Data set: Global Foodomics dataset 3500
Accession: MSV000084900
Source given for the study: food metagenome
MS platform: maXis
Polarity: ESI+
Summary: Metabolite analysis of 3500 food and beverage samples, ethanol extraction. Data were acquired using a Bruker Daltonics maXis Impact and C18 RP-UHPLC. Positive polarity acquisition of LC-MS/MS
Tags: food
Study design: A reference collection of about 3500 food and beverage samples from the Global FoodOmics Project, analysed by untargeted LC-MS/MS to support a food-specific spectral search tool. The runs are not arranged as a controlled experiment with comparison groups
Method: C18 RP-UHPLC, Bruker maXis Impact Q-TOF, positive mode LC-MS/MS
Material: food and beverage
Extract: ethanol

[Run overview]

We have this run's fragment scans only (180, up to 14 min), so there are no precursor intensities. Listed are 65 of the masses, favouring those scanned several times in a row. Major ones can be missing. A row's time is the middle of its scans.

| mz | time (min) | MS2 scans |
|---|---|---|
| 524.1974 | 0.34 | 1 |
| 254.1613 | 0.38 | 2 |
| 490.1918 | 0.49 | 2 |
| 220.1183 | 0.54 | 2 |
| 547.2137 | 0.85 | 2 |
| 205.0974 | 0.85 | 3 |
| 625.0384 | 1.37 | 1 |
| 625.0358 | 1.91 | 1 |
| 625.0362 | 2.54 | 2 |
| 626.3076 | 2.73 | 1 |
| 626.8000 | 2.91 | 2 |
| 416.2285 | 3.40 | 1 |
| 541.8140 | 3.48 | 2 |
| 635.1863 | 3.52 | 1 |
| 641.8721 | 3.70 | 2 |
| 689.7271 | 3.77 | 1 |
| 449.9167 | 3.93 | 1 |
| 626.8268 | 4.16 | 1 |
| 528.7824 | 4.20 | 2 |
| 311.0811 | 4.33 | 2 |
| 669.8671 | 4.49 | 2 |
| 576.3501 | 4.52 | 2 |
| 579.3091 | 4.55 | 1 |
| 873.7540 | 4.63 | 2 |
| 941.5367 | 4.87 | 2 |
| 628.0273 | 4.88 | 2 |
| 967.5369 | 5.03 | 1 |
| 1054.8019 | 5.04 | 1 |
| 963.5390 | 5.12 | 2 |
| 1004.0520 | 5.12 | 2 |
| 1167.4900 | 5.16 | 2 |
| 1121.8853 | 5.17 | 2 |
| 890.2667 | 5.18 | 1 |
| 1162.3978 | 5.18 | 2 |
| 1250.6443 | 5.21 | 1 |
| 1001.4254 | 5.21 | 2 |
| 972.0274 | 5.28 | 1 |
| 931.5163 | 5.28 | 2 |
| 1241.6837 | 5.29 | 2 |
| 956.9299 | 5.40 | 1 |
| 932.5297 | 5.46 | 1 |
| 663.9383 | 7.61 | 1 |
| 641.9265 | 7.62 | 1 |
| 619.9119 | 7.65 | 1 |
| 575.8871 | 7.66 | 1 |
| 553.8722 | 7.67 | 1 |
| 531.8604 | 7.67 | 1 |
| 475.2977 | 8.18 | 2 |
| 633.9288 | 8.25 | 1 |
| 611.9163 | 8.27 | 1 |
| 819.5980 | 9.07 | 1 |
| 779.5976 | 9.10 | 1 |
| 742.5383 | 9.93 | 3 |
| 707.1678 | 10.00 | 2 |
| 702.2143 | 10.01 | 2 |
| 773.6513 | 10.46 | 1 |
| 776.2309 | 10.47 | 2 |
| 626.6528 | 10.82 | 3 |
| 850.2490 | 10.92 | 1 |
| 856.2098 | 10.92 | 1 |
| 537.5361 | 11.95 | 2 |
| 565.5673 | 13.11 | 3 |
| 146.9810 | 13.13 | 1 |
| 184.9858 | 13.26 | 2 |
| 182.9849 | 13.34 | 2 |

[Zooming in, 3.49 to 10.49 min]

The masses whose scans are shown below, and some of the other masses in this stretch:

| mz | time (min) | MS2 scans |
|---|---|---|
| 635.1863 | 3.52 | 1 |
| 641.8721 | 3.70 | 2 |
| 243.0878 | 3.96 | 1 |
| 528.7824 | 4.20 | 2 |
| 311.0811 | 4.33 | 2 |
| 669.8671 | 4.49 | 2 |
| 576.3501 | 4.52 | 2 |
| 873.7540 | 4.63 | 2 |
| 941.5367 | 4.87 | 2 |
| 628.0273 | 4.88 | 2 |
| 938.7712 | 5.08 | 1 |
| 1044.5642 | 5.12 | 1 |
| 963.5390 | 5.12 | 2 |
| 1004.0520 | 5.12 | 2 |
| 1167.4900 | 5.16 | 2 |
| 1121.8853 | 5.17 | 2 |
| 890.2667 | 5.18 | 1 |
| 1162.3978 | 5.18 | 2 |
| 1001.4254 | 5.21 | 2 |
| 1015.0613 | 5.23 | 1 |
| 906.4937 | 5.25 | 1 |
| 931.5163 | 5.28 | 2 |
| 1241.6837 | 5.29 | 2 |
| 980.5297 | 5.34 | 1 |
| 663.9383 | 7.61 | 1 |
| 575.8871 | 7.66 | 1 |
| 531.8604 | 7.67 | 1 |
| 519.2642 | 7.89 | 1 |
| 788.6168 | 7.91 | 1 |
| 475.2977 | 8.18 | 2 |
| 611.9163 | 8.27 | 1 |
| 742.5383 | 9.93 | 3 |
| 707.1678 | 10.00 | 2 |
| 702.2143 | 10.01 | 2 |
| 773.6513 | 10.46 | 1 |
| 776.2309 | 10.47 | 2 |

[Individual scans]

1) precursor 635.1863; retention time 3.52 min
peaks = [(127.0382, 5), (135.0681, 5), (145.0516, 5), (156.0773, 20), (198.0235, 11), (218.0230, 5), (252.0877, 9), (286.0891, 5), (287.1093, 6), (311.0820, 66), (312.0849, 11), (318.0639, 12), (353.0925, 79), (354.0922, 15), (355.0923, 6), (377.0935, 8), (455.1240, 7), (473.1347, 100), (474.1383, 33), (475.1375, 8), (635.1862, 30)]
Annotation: [M+H]+ of C24H34N4O14S; probably COc1cc(NS(=O)(=O)c2ccc(NC3OC(CO)C(OC4OC(CO)C(O)C(O)C4O)C(O)C3O)cc2)nc(OC)n1 or a near isomer. Confidence 0.73.
Peak assignments: 135.0681 = C6H7N4+; 145.0516 = C7H5N4+; 156.0773 = C6H10N3O2+; 198.0235 = C8H8NO3S+; 252.0877 = C12H14NO5+; 311.0820 = C12H15N4O4S+; 354.0922 = C11H18N2O11+•; 635.1862 = precursor

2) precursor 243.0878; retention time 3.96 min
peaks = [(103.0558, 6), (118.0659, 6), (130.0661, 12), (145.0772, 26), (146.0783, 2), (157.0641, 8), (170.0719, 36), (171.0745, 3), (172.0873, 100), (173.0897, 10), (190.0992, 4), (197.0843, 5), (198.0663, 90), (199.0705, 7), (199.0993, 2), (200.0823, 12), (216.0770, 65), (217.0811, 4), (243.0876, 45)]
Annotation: [M+H]+ of lumichrome (C12H10N4O2); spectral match. Cc1cc2nc3[nH]c(=O)[nH]c(=O)c3nc2cc1C.
Peak assignments: 118.0659 = C8H8N+; 130.0661 = C9H8N+; 145.0772 = C9H9N2+ loss of C3H2N2O2; 170.0719 = C10H8N3+ loss of C2H3NO2; 172.0873 = C10H10N3+ loss of C2HNO2; 197.0843 = C11H9N4+ loss of CH2O2; 198.0663 = C11H8N3O+ loss of CH3NO; 199.0993 = C11H11N4+ loss of CO2; 200.0823 = C11H10N3O+ loss of HNCO; 216.0770 = C11H10N3O2+ loss of HCN; 243.0876 = precursor

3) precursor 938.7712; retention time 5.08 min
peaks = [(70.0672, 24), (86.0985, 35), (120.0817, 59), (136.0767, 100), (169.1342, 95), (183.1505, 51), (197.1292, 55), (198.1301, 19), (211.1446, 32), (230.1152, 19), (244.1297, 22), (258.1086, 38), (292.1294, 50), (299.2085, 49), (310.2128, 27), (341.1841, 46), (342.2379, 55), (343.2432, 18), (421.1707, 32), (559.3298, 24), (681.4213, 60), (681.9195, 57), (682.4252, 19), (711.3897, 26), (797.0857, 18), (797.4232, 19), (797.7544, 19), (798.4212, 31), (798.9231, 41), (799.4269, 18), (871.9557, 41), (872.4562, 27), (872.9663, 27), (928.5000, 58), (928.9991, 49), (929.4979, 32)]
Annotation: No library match. Formula: undetermined. Losses from the precursor: C2H8NO4P to 797.7544. Small ions: 136.0767 C8H10NO+, 120.0817 C8H10N+.

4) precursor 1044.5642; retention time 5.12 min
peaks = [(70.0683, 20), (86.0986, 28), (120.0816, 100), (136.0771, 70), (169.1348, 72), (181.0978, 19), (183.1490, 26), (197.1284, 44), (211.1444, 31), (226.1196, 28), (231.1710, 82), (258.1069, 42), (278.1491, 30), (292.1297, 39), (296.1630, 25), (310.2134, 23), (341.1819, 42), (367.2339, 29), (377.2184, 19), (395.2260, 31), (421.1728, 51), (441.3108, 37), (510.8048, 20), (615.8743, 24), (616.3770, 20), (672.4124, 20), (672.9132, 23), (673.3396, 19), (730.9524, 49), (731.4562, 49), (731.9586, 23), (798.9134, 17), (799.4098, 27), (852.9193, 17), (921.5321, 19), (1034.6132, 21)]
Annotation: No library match. Formula: undetermined. Small ions: 169.1348 C9H17N2O+, 136.0771 C8H10NO+, 120.0816 C8H10N+.

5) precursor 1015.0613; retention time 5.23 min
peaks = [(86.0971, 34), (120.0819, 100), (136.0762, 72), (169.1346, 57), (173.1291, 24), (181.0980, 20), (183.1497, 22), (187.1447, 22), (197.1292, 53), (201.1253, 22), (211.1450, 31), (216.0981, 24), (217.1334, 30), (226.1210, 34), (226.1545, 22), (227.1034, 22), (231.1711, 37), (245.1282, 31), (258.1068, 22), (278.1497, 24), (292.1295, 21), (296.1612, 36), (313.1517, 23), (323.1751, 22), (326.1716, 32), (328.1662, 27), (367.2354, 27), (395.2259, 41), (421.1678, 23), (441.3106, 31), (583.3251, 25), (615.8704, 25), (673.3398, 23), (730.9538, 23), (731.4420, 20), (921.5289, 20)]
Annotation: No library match. Formula: undetermined. Small ions: 120.0819 C8H10N+, 86.0971 C5H12N+.

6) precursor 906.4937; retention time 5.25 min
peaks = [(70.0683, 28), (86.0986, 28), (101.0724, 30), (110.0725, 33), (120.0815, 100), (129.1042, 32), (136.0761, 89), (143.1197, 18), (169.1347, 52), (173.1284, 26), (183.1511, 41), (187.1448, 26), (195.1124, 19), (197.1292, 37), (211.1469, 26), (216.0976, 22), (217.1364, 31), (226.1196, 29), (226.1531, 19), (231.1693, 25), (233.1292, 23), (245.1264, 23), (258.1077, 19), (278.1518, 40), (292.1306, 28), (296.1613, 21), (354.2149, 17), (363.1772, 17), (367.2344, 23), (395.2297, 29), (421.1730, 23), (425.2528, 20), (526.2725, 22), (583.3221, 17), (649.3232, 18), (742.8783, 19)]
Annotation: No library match. Formula: undetermined. Small ions: 169.1347 C9H17N2O+, 120.0815 C8H10N+, 101.0724 C4H9N2O+.

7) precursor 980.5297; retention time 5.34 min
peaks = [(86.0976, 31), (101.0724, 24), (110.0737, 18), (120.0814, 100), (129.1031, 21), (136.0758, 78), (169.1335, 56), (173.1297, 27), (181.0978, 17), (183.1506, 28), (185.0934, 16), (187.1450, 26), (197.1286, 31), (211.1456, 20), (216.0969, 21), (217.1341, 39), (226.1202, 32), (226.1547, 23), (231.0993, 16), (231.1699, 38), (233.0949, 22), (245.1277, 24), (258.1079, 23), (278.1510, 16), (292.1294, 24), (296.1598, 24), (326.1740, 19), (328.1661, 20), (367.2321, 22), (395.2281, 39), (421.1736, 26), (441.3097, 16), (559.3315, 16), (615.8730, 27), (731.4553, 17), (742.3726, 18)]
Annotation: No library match. Formula: undetermined. Small ions: 129.1031 C6H13N2O+, 120.0814 C8H10N+, 101.0724 C4H9N2O+, 86.0976 C5H12N+.

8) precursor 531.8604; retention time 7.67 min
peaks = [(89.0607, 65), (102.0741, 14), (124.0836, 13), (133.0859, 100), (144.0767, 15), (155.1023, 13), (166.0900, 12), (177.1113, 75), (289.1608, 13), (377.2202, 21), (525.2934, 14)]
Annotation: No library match. Formula: undetermined. Small ions: 144.0767 C5H10N3O2+, 89.0607 C4H9O2+.

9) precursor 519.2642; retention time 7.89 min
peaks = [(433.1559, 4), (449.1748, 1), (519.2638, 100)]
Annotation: Ion C34H35N2O3+, likely [M+H]+ of C34H34N2O3; structure open. Confidence 0.77. Class: Benzopyrans. A better scan would help confirm this.
Candidates for C34H34N2O3 [M+H]+, with the chance of each: 0.33 CCN(CCC(C)C)c1ccc2c(c1)Oc1cc(C)c(Nc3ccccc3)cc1C21OC(=O)c2ccccc21; 0.11 CCCCCN(CC)c1ccc2c(c1)Oc1cc(C)c(Nc3ccccc3)cc1C21OC(=O)c2ccccc21; 0.06 CCC(C)CN(CC)c1ccc2c(c1)Oc1cc(C)c(Nc3ccccc3)cc1C21OC(=O)c2ccccc21; 0.50 something else
Peak assignments: 433.1559 = C28H21N2O3+ loss of C6H14; 519.2638 = precursor

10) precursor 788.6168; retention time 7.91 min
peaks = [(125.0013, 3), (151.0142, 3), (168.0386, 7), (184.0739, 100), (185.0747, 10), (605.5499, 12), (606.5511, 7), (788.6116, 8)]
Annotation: [M+H]+ of PC 36:1, C44H86NO8P (rule-based lipid annotation).
Peak assignments: 184.0739 = C5H15NO4P+; 605.5499 = C39H73O4+; 606.5511 = C38H72NO4+; 788.6116 = precursor

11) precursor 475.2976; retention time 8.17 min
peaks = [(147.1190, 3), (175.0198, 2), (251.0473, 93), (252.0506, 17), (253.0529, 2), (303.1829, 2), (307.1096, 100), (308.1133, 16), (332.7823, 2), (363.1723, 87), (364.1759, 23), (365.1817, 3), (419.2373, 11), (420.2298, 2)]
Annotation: Ion C28H44O4P+, likely [M+H]+ of C28H43O4P; structure open. Confidence 0.90. Class: Organic phosphoric acids and derivatives.
Peak assignments: 251.0473 = C12H12O4P+; 307.1096 = C16H20O4P+; 363.1723 = C20H28O4P+; 419.2373 = C24H36O4P+ loss of C4H8

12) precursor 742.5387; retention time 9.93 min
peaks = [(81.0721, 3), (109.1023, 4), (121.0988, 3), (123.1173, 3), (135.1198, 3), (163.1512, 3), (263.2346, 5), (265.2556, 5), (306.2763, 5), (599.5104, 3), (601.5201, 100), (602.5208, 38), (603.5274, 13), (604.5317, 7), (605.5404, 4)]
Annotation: Lipid: PE 36:3 (C41H76NO8P, [M+H]+).
Peak assignments: 109.1023 = C8H13+; 601.5201 = C39H69O4+; 604.5317 = C38H70NO4+

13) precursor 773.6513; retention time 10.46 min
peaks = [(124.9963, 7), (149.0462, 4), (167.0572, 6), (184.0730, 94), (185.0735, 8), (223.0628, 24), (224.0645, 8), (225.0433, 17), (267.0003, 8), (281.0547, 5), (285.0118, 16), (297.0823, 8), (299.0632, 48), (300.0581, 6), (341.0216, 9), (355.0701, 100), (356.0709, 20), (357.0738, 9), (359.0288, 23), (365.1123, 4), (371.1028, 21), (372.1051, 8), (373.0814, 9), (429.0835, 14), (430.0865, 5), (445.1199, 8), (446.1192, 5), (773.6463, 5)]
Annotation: Lipid: SM 39:1;O2 (C44H89N2O6P, [M+H]+). Only the total of carbons and double bonds is known.

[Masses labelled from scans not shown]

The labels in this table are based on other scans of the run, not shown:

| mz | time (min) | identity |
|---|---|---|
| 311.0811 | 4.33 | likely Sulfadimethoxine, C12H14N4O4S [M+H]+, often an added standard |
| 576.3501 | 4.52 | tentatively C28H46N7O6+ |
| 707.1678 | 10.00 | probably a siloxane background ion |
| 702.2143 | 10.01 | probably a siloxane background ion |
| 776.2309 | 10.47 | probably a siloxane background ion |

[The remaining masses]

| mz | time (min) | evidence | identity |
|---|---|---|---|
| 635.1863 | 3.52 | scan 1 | likely COc1cc(NS(=O)(=O)c2ccc(NC3OC(CO)C(OC4OC(CO)C(O)C(O)C4O)C(O)C3O)cc2)nc(OC)n1 or an isomer, C24H34N4O14S [M+H]+ |
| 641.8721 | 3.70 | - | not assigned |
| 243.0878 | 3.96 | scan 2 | putatively lumichrome, C12H10N4O2 [M+H]+ |
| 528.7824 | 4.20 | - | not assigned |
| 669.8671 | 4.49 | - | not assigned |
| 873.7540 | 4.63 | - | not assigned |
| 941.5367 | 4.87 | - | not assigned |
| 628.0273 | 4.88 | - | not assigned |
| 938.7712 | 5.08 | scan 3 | not assigned |
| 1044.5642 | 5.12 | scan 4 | not assigned |
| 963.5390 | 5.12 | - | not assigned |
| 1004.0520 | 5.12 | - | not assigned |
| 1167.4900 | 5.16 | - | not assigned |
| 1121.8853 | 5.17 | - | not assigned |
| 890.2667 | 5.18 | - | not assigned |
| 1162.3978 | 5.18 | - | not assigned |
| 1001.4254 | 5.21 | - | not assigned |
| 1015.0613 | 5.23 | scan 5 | not assigned |
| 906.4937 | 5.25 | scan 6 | not assigned |
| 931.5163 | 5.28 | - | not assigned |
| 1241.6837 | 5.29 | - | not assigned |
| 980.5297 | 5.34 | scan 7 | not assigned |
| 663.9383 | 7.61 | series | likely a PEG-type polymer or detergent, in a series with steps of C2H4O |
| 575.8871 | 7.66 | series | likely a PEG-type polymer or detergent, in a series with steps of C2H4O |
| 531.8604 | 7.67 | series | likely a PEG-type polymer or detergent, in a series with steps of C2H4O |
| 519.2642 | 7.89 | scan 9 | probably C34H34N2O3 [M+H]+ |
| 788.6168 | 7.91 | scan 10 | PC 36:1, C44H86NO8P [M+H]+ |
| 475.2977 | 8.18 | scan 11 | probably C28H43O4P [M+H]+ |
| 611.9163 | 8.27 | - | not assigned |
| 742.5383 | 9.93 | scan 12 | PE 36:3, C41H76NO8P [M+H]+ |
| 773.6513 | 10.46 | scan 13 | SM 39:1;O2, C44H89N2O6P [M+H]+ |